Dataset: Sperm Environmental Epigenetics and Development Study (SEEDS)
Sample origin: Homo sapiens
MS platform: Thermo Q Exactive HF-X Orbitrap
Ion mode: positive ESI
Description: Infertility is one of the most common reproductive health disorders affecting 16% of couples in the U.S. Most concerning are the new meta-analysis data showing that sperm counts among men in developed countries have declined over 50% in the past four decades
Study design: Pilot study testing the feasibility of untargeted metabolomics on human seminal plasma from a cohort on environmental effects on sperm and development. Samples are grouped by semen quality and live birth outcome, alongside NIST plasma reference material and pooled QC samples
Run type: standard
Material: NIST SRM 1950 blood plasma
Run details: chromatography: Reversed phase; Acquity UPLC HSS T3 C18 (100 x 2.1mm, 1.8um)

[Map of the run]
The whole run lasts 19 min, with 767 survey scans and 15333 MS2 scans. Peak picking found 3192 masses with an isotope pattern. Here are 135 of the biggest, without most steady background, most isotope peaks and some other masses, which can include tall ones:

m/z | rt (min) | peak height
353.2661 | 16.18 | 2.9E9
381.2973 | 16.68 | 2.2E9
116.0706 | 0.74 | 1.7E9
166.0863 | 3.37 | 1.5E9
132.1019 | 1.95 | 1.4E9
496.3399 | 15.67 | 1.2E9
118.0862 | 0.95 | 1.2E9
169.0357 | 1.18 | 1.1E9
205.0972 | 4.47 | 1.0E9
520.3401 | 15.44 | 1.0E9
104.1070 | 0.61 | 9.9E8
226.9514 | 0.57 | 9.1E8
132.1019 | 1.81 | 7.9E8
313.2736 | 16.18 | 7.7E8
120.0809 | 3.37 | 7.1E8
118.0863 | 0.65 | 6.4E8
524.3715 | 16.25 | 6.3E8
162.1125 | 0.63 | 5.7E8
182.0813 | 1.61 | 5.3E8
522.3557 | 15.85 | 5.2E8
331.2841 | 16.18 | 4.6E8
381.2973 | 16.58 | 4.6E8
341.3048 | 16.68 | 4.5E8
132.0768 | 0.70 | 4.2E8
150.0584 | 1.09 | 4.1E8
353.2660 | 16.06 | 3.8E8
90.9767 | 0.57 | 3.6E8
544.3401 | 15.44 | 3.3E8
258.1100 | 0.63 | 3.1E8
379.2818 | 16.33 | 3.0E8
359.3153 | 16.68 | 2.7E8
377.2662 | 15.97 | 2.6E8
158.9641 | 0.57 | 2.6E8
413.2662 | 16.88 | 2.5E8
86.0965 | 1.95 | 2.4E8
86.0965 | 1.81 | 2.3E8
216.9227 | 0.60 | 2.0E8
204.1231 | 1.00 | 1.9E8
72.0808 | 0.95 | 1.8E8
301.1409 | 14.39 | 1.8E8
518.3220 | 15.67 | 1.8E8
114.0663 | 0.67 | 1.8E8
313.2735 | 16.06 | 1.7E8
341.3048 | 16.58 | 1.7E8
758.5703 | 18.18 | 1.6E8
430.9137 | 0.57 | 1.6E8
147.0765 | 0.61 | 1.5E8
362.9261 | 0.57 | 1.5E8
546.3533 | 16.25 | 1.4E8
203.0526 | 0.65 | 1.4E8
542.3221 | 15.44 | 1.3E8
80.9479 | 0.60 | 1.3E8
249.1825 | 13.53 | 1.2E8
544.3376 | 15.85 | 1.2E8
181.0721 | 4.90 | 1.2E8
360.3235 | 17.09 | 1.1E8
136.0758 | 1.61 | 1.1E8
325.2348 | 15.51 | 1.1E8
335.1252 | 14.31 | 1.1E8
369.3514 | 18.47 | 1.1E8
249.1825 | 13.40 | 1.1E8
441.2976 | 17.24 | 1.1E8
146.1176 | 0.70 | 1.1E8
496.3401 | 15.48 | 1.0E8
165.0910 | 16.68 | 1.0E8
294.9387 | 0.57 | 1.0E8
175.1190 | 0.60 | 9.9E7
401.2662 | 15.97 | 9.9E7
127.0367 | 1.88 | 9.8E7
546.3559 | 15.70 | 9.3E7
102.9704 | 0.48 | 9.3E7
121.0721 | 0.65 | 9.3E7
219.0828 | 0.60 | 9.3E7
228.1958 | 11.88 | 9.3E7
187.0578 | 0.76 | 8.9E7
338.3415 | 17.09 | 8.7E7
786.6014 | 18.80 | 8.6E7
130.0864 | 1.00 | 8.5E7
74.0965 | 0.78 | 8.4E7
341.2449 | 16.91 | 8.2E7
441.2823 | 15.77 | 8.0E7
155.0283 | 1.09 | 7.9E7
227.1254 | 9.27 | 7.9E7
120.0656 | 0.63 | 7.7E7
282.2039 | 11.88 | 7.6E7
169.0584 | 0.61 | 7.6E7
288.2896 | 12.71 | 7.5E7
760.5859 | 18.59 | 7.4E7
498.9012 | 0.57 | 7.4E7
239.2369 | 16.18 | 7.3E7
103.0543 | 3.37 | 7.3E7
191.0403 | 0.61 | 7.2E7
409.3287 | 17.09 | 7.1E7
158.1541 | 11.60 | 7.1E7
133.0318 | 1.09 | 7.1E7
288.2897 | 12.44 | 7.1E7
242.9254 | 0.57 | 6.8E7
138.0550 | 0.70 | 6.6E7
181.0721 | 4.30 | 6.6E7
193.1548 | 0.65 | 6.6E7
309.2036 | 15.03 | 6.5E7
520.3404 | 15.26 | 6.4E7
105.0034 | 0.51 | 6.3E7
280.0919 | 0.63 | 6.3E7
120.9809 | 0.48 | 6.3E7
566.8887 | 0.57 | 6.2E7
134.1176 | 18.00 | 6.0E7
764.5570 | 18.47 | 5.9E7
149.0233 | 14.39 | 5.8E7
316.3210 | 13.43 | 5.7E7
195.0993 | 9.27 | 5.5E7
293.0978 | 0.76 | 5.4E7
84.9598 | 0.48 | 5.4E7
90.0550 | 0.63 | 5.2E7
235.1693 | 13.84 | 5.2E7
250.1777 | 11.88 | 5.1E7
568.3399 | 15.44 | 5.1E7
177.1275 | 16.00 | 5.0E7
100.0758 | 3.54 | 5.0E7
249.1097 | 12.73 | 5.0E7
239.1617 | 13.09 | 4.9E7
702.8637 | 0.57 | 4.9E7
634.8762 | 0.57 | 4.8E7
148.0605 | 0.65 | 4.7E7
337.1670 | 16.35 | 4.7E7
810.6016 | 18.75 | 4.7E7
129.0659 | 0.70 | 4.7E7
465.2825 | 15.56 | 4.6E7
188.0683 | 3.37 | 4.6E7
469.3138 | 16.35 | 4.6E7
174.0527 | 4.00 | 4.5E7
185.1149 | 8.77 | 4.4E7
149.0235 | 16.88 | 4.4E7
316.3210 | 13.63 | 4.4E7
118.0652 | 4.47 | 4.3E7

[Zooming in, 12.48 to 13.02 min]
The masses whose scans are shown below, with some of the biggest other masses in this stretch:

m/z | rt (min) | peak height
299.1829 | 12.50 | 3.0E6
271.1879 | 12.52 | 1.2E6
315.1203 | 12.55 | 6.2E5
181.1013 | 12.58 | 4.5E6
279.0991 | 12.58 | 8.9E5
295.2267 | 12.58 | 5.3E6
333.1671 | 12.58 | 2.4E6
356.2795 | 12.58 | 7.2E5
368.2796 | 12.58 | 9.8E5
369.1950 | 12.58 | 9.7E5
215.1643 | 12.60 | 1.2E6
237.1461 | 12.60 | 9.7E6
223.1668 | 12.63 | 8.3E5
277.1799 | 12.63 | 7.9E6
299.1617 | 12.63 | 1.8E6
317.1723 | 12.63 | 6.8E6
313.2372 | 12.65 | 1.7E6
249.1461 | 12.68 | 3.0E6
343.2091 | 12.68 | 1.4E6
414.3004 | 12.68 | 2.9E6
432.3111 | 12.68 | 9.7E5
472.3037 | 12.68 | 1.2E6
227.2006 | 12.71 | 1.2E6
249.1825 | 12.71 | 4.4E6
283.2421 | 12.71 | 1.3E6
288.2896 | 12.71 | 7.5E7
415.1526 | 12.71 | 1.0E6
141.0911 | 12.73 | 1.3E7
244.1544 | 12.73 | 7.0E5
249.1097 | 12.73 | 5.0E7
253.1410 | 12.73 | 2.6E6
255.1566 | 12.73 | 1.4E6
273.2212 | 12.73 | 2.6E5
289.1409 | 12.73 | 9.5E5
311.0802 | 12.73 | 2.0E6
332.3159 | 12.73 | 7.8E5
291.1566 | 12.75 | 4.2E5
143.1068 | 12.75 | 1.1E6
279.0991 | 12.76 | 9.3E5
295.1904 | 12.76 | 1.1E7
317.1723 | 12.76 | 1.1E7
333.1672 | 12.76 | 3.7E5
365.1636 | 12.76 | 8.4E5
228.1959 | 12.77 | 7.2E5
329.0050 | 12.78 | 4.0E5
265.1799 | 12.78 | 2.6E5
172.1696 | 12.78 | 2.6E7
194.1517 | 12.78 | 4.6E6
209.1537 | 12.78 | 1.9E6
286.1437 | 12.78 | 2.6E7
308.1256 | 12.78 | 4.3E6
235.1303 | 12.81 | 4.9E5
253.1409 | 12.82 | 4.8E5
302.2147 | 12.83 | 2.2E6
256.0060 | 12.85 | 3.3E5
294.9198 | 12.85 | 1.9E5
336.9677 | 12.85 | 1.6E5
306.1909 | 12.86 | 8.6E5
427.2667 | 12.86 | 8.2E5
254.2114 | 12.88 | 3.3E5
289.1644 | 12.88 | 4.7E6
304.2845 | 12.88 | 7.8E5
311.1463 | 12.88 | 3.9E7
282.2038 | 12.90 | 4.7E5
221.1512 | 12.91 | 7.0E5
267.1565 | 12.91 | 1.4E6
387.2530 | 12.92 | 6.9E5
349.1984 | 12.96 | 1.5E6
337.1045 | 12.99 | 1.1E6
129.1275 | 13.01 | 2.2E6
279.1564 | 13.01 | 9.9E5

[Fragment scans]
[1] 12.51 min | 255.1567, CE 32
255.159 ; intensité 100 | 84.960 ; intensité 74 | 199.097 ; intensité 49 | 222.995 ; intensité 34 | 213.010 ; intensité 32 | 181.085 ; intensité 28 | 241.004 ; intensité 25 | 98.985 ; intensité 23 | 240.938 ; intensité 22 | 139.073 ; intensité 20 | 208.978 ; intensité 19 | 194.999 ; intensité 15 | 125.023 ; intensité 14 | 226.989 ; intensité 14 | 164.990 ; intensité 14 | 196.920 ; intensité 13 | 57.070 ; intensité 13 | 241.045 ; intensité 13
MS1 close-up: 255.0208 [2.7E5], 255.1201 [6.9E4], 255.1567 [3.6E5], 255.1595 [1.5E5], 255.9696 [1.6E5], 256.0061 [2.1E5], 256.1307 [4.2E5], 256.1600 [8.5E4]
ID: Small ions: 57.070 C4H9+. The spectrum may be mixed.

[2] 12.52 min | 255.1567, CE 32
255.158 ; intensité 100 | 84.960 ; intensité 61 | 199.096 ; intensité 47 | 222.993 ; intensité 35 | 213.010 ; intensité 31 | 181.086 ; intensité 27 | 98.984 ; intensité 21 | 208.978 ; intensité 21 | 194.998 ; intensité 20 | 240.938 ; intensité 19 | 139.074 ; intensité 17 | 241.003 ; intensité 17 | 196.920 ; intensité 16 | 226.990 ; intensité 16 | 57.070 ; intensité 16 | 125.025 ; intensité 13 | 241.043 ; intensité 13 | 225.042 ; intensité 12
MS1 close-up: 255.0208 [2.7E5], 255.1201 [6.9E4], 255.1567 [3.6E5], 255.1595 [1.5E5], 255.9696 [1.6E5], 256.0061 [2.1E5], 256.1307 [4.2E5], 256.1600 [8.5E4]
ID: Small ions: 57.070 C4H9+. The spectrum may be mixed.

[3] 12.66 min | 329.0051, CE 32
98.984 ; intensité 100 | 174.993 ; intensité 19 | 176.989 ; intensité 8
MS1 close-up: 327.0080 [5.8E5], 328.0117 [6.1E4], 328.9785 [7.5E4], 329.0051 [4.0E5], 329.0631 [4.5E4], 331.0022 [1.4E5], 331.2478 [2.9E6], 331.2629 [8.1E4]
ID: Ion formula probably C9H19Cl3O4P+. What was isolated is the M+2 isotope of that ion. (p = 0.77)

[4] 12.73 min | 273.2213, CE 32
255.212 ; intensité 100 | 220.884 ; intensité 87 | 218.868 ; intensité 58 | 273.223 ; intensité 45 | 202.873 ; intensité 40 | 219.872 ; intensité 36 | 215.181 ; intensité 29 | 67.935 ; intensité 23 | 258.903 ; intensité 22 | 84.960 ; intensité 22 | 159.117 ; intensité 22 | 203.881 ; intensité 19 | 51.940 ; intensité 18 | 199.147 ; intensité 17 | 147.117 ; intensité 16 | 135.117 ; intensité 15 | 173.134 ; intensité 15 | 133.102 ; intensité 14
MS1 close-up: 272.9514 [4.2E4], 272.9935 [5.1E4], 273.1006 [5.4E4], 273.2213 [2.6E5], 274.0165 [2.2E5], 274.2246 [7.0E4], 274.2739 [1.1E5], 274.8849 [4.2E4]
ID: Composition C19H29O+; not identified further.

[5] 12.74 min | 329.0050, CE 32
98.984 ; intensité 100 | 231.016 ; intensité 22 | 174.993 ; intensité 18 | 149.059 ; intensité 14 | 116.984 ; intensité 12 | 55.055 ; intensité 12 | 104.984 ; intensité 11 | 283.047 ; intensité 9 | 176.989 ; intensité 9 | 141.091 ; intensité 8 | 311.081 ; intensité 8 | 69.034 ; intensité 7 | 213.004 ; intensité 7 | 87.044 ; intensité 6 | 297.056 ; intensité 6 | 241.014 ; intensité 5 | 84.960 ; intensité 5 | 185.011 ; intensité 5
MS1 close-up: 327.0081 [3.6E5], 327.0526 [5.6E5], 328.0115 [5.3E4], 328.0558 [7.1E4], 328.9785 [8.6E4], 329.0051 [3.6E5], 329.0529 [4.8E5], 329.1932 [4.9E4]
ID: Ion formula probably C9H19Cl3O4P+. What was isolated is the M+2 isotope of that ion. (p = 0.73) The spectrum may be mixed.

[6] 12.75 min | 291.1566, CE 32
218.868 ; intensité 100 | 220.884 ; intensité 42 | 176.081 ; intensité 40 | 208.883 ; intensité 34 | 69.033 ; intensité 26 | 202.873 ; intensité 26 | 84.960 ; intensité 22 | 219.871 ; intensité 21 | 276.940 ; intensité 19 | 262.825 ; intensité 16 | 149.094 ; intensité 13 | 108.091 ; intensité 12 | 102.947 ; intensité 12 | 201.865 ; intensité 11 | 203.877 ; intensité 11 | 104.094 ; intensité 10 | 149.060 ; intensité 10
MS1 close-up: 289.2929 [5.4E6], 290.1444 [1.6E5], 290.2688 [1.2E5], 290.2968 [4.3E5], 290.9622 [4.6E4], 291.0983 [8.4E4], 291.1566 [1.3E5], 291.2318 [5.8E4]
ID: Likely inorganic or metal-containing ion. (p = 0.80) The spectrum may be mixed.

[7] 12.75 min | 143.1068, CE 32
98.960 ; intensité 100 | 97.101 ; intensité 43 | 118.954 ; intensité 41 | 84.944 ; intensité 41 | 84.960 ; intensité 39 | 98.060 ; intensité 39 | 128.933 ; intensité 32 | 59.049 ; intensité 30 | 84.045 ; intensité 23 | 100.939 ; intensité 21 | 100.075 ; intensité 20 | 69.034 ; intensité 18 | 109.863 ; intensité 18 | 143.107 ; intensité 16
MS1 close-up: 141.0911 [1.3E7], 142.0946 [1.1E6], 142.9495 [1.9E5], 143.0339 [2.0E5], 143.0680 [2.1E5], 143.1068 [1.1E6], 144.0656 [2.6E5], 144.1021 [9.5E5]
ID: Ion formula probably C8H15O2+. This spectrum alone may not be enough to confirm it.

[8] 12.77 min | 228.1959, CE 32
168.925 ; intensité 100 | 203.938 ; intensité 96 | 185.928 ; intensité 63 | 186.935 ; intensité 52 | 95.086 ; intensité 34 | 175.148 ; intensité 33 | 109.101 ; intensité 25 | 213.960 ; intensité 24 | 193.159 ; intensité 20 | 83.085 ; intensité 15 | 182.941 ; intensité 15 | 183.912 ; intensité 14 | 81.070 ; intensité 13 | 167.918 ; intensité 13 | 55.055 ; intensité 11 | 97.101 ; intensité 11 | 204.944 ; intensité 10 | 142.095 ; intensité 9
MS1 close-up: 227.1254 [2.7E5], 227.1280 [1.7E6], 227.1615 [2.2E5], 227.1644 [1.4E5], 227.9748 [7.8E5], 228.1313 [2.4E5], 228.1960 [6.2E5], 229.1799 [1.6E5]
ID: Ion formula probably C13H26NO2+. This spectrum alone may not be enough to confirm it. Some main peaks are unassigned, so the spectrum may be mixed. The spectrum may be mixed.

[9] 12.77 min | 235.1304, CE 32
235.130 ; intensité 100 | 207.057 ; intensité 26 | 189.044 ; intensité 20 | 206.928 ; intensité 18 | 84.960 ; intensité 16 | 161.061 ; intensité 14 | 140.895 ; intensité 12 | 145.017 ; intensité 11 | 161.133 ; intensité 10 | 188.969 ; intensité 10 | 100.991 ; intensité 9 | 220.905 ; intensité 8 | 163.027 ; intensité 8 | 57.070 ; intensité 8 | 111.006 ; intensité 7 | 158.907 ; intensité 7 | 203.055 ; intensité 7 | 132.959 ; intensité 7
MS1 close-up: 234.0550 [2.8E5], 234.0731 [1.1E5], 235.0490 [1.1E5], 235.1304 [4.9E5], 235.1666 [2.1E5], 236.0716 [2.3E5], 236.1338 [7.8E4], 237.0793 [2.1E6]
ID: Ion formula probably C12H20NaO3+. May be an in-source fragment. The spectrum may be mixed.

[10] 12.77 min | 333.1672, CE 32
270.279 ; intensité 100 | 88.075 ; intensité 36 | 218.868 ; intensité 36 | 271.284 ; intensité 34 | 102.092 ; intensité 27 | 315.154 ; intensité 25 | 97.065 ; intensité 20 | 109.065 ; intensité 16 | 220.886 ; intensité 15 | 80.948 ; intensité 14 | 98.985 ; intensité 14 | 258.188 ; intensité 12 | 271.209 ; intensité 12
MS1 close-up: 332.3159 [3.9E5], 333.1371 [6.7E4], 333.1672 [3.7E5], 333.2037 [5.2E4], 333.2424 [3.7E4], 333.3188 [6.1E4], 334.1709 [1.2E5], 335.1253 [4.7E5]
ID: Ion formula probably C17H26NaO5+. Another ion of the same compound would help confirm this.

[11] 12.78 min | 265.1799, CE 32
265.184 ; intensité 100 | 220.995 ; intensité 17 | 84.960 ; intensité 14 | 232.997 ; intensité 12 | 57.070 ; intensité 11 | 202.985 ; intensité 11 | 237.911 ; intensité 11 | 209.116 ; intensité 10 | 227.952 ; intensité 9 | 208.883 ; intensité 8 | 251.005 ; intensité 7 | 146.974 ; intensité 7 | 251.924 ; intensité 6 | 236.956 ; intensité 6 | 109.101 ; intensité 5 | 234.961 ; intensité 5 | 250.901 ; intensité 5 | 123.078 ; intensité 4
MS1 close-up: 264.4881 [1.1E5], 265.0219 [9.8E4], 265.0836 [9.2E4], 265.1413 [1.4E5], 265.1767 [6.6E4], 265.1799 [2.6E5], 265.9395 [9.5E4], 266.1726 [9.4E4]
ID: Losses from the precursor: C4H8 to 209.116. Small ions: 109.101 C8H13+, 57.070 C4H9+. The spectrum may be mixed.

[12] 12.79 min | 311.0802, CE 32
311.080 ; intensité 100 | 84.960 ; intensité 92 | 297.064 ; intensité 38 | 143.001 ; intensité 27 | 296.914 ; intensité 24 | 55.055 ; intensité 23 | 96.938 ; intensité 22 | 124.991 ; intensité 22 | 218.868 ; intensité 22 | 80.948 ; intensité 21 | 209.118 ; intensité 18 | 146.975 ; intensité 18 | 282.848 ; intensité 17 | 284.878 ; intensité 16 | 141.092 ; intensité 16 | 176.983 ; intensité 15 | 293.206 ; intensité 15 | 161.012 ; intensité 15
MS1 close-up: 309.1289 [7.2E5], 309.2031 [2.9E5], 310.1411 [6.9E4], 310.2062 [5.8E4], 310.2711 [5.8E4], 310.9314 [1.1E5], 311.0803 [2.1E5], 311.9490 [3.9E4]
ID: Small ions: 55.055 C4H7+.

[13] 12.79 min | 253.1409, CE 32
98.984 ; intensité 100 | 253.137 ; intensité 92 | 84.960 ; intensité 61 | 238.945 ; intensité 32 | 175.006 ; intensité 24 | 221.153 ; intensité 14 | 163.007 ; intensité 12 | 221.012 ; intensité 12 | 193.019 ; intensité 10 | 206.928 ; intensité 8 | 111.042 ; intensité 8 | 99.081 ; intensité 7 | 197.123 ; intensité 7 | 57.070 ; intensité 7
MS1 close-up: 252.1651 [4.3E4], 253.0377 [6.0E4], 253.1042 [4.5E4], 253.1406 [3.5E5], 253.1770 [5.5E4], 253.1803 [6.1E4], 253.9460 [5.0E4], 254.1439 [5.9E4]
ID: Small ions: 99.081 C6H11O+, 57.070 C4H9+.

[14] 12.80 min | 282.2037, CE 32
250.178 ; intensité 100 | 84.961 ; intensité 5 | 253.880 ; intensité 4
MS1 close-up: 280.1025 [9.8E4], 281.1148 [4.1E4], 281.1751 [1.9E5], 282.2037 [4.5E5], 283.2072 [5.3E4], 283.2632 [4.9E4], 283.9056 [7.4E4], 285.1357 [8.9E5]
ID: Losses from the precursor: CH4O to 250.178.

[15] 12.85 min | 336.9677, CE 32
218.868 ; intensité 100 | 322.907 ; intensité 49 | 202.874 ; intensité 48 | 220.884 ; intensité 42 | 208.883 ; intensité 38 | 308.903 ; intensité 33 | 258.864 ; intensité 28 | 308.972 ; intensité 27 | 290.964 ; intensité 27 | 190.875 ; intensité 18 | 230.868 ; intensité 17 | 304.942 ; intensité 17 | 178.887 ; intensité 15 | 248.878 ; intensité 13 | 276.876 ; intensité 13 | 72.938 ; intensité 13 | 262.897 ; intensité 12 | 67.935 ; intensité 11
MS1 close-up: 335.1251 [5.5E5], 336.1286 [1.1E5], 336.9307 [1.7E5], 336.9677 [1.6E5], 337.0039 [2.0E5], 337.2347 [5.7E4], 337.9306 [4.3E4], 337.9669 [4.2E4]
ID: Likely inorganic or metal-containing ion. (p = 0.80) The spectrum may be mixed.

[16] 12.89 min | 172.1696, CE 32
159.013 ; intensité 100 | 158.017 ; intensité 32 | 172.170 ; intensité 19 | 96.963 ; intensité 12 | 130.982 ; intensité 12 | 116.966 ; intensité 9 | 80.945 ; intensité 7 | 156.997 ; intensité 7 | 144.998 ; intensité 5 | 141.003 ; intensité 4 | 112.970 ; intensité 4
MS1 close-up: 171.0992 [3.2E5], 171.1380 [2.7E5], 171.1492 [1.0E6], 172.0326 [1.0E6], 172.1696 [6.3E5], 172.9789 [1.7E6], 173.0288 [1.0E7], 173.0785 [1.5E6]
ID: Composition C10H22NO+; not identified further. A better scan would help confirm this. Some main peaks are unassigned, so the spectrum may be mixed. The spectrum may be mixed.

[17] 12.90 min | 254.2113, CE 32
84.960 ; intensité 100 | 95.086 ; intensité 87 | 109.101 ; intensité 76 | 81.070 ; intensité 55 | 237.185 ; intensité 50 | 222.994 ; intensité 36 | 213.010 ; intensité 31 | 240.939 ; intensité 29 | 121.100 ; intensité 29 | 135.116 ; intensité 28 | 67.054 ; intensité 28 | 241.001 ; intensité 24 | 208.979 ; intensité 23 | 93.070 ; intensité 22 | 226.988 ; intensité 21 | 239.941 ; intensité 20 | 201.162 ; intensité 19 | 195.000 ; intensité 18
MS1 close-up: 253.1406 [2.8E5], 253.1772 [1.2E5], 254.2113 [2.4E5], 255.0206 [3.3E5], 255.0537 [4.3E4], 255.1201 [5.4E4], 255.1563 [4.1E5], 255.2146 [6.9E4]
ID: Ion formula probably C15H28NO2+.

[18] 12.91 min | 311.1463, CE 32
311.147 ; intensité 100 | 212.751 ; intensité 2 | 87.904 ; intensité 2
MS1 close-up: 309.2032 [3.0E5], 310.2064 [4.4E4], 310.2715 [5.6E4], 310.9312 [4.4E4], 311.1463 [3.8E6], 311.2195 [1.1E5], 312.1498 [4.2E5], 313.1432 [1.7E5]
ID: Ion formula probably C14H24NaO6+. A better scan would help confirm this.

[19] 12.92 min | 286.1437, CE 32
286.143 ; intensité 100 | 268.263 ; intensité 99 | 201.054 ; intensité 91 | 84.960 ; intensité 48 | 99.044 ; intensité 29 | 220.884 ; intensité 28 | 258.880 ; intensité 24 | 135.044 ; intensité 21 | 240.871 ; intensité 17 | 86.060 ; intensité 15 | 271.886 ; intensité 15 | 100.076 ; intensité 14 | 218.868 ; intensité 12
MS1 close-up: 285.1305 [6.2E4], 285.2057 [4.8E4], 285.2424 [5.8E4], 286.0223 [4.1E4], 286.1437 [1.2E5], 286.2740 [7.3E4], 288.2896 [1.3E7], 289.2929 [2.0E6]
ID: Composition C17H20NO3+; not identified further. A better scan would help confirm this. The spectrum may be mixed.

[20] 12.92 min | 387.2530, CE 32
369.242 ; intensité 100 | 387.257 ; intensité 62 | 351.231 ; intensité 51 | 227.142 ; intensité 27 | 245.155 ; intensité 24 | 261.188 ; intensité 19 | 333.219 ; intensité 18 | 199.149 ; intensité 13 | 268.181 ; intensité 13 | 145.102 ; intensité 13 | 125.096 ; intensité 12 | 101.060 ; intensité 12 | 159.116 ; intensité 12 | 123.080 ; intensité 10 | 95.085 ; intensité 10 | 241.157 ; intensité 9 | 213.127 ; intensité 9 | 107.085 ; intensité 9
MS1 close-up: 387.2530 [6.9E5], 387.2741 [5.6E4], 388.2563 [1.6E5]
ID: Losses from the precursor: H2O to 369.242. Small ions: 145.102 C11H13+, 125.096 C8H13O+, 123.080 C8H11O+, 107.085 C8H11+, 101.060 C5H9O2+, 95.085 C7H11+.

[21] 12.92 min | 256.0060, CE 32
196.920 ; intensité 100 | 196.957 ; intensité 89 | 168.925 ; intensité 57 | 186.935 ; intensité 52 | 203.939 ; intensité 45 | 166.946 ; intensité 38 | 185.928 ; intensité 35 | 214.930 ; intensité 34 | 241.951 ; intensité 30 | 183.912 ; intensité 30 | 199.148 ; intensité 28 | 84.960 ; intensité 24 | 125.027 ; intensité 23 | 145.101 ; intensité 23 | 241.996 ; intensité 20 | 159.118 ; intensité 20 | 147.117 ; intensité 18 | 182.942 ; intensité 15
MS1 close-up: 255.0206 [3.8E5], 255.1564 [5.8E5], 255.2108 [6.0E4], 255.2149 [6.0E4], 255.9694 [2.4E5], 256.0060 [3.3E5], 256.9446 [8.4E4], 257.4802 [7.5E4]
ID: Likely inorganic or metal-containing ion. (p = 0.80) The spectrum may be mixed.

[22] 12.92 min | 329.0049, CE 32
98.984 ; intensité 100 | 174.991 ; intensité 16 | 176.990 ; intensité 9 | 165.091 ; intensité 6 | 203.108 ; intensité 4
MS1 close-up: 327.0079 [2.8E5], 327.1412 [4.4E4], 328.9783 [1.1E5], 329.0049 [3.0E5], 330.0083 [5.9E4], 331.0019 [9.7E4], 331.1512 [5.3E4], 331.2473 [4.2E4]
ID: Ion formula probably C9H19Cl3O4P+. What was isolated is the M+2 isotope of that ion. (p = 0.78)

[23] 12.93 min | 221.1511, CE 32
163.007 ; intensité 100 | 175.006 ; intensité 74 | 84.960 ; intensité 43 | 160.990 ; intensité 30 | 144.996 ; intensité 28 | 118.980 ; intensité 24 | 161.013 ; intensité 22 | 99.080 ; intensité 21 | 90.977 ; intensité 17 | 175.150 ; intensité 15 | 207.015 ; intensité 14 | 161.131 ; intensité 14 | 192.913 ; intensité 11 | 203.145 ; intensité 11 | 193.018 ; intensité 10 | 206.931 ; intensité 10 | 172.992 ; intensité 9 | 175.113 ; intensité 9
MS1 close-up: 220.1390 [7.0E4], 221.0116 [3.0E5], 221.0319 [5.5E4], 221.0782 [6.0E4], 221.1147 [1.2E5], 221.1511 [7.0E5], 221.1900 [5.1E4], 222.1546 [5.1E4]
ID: Small ions: 99.080 C6H11O+. The spectrum may be mixed.

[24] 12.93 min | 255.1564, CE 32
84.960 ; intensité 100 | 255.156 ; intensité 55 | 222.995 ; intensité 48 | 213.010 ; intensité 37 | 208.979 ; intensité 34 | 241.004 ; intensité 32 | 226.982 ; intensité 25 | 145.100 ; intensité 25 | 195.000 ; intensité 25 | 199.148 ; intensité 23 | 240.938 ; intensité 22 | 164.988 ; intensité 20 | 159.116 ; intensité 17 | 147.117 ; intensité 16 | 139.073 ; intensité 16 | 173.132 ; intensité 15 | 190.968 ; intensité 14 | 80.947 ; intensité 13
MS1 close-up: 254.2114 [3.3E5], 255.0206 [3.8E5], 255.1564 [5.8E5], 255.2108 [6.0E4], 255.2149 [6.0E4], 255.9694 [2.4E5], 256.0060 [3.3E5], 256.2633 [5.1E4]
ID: Not annotated.

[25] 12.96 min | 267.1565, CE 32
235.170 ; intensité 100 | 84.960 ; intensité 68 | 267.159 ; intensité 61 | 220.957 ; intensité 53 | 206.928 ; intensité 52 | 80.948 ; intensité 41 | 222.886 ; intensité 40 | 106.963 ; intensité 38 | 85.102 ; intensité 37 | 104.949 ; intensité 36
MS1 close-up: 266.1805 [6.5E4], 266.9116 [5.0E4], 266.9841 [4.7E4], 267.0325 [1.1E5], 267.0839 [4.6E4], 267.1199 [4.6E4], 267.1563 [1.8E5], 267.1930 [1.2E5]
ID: Ion formula probably C13H24NaO4+. A better scan would help confirm this. Some main peaks are unassigned, so the spectrum may be mixed. The spectrum may be mixed.

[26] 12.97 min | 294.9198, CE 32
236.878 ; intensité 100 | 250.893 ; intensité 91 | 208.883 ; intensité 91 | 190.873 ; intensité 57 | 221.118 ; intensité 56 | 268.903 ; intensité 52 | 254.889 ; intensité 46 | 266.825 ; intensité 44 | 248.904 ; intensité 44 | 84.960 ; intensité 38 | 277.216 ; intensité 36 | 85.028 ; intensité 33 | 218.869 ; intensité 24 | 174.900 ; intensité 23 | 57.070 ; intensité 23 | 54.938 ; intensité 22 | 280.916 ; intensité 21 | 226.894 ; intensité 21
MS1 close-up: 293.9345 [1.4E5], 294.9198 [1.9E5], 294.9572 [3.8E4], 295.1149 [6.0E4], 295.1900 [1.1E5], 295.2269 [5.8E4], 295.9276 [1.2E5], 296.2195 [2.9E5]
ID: Likely inorganic or metal-containing ion. (p = 0.80) The spectrum may be mixed.

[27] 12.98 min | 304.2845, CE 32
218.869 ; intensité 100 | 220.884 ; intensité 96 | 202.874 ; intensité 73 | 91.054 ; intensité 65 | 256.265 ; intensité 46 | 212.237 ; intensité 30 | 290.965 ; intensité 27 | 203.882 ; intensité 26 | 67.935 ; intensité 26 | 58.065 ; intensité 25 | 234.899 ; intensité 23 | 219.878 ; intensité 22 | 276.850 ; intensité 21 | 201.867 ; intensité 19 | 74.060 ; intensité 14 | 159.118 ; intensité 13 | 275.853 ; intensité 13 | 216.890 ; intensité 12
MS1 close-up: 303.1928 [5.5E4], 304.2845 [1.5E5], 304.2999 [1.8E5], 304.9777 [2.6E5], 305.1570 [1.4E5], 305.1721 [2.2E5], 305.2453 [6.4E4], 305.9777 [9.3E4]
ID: Small ions: 91.054 C7H7+, 74.060 C3H8NO+, 58.065 C3H8N+. Often a marker: 91.054 (benzyl or tropylium); isomers are possible. The spectrum may be mixed.

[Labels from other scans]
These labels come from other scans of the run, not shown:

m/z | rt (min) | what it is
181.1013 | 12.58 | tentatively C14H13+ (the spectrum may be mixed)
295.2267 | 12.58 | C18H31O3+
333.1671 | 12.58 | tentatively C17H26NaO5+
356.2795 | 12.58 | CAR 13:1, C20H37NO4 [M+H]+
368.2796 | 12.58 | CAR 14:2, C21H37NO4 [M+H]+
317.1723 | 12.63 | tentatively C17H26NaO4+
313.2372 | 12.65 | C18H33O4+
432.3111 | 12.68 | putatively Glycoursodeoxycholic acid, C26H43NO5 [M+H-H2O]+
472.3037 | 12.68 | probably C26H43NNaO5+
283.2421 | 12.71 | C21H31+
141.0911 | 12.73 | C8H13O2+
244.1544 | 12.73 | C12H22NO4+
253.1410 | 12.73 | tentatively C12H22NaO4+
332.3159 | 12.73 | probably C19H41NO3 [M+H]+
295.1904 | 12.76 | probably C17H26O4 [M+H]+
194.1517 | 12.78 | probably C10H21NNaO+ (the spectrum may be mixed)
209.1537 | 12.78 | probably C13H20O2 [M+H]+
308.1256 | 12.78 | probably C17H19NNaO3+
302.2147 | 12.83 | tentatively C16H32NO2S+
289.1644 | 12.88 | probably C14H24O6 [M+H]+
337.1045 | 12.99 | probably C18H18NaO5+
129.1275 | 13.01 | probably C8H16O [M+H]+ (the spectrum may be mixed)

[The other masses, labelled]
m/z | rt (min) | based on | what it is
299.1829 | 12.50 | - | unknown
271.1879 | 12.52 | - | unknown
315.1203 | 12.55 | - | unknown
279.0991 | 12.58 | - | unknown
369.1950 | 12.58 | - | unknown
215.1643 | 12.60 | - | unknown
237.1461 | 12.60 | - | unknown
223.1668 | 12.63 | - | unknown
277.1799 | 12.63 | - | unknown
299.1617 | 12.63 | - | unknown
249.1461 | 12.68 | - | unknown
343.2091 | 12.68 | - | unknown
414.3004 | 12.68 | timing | probably [M+H-2H2O]+ of the molecule that gives 432.3111 (putatively Glycoursodeoxycholic acid)
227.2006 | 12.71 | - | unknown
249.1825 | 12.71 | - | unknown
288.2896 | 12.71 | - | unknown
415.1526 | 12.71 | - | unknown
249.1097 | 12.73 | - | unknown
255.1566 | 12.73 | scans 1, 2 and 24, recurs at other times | unknown (perhaps background, or a peak's tail)
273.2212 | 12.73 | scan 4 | probably C19H29O+
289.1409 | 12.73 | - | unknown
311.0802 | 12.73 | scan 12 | unknown
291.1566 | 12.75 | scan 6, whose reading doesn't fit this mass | unknown
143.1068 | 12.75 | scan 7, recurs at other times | tentatively C8H15O2+ (perhaps background, or a peak's tail)
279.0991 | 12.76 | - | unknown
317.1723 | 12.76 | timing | probably [M+Na]+ of the molecule that gives 295.1904 (C17H26O4)
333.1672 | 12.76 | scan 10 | tentatively C17H26NaO5+
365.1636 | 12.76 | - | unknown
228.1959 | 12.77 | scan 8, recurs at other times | tentatively C13H26NO2+ (the spectrum may be mixed) (perhaps background, or a peak's tail)
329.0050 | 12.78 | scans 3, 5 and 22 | perhaps an isotope peak of C9H19Cl3O4P+
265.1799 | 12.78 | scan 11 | unknown
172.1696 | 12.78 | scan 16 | probably C10H22NO+ (the spectrum may be mixed)
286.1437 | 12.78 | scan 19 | probably C17H20NO3+ (the spectrum may be mixed)
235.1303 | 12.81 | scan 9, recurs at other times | tentatively C12H20NaO3+ (the spectrum may be mixed) (perhaps background, or a peak's tail)
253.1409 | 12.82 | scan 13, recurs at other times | unknown (perhaps background, or a peak's tail)
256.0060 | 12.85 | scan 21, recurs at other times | probably an inorganic or metal-containing ion (perhaps background, or a peak's tail)
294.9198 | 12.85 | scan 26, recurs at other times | probably an inorganic or metal-containing ion (perhaps background, or a peak's tail)
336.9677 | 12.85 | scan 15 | probably an inorganic or metal-containing ion
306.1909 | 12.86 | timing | probably [M+NH4]+ of the molecule that gives 289.1644 (C14H24O6)
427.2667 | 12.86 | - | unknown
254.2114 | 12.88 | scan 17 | tentatively C15H28NO2+
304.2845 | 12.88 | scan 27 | unknown
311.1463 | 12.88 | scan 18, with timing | probably [M+Na]+ of the molecule that gives 289.1644 (C14H24O6)
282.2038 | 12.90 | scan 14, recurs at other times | unknown (perhaps background, or a peak's tail)
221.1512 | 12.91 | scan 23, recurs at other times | unknown (perhaps background, or a peak's tail)
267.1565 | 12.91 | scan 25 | tentatively C13H24NaO4+ (the spectrum may be mixed)
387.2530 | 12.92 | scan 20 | unknown
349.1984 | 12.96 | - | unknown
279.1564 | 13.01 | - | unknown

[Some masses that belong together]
- At 12.68 min, 2 masses probably come from one molecule, putatively Glycoursodeoxycholic acid (C26H43NO5): 432.3111 [M+H-H2O]+ and 414.3004 [M+H-2H2O]+.
- At 12.76 min, 2 masses probably come from one molecule, C17H26O4: 295.1904 [M+H]+ and 317.1723 [M+Na]+.
- At 12.88 min, 3 masses probably come from one molecule, C14H24O6: 289.1644 [M+H]+, 311.1463 [M+Na]+ and 306.1909 [M+NH4]+.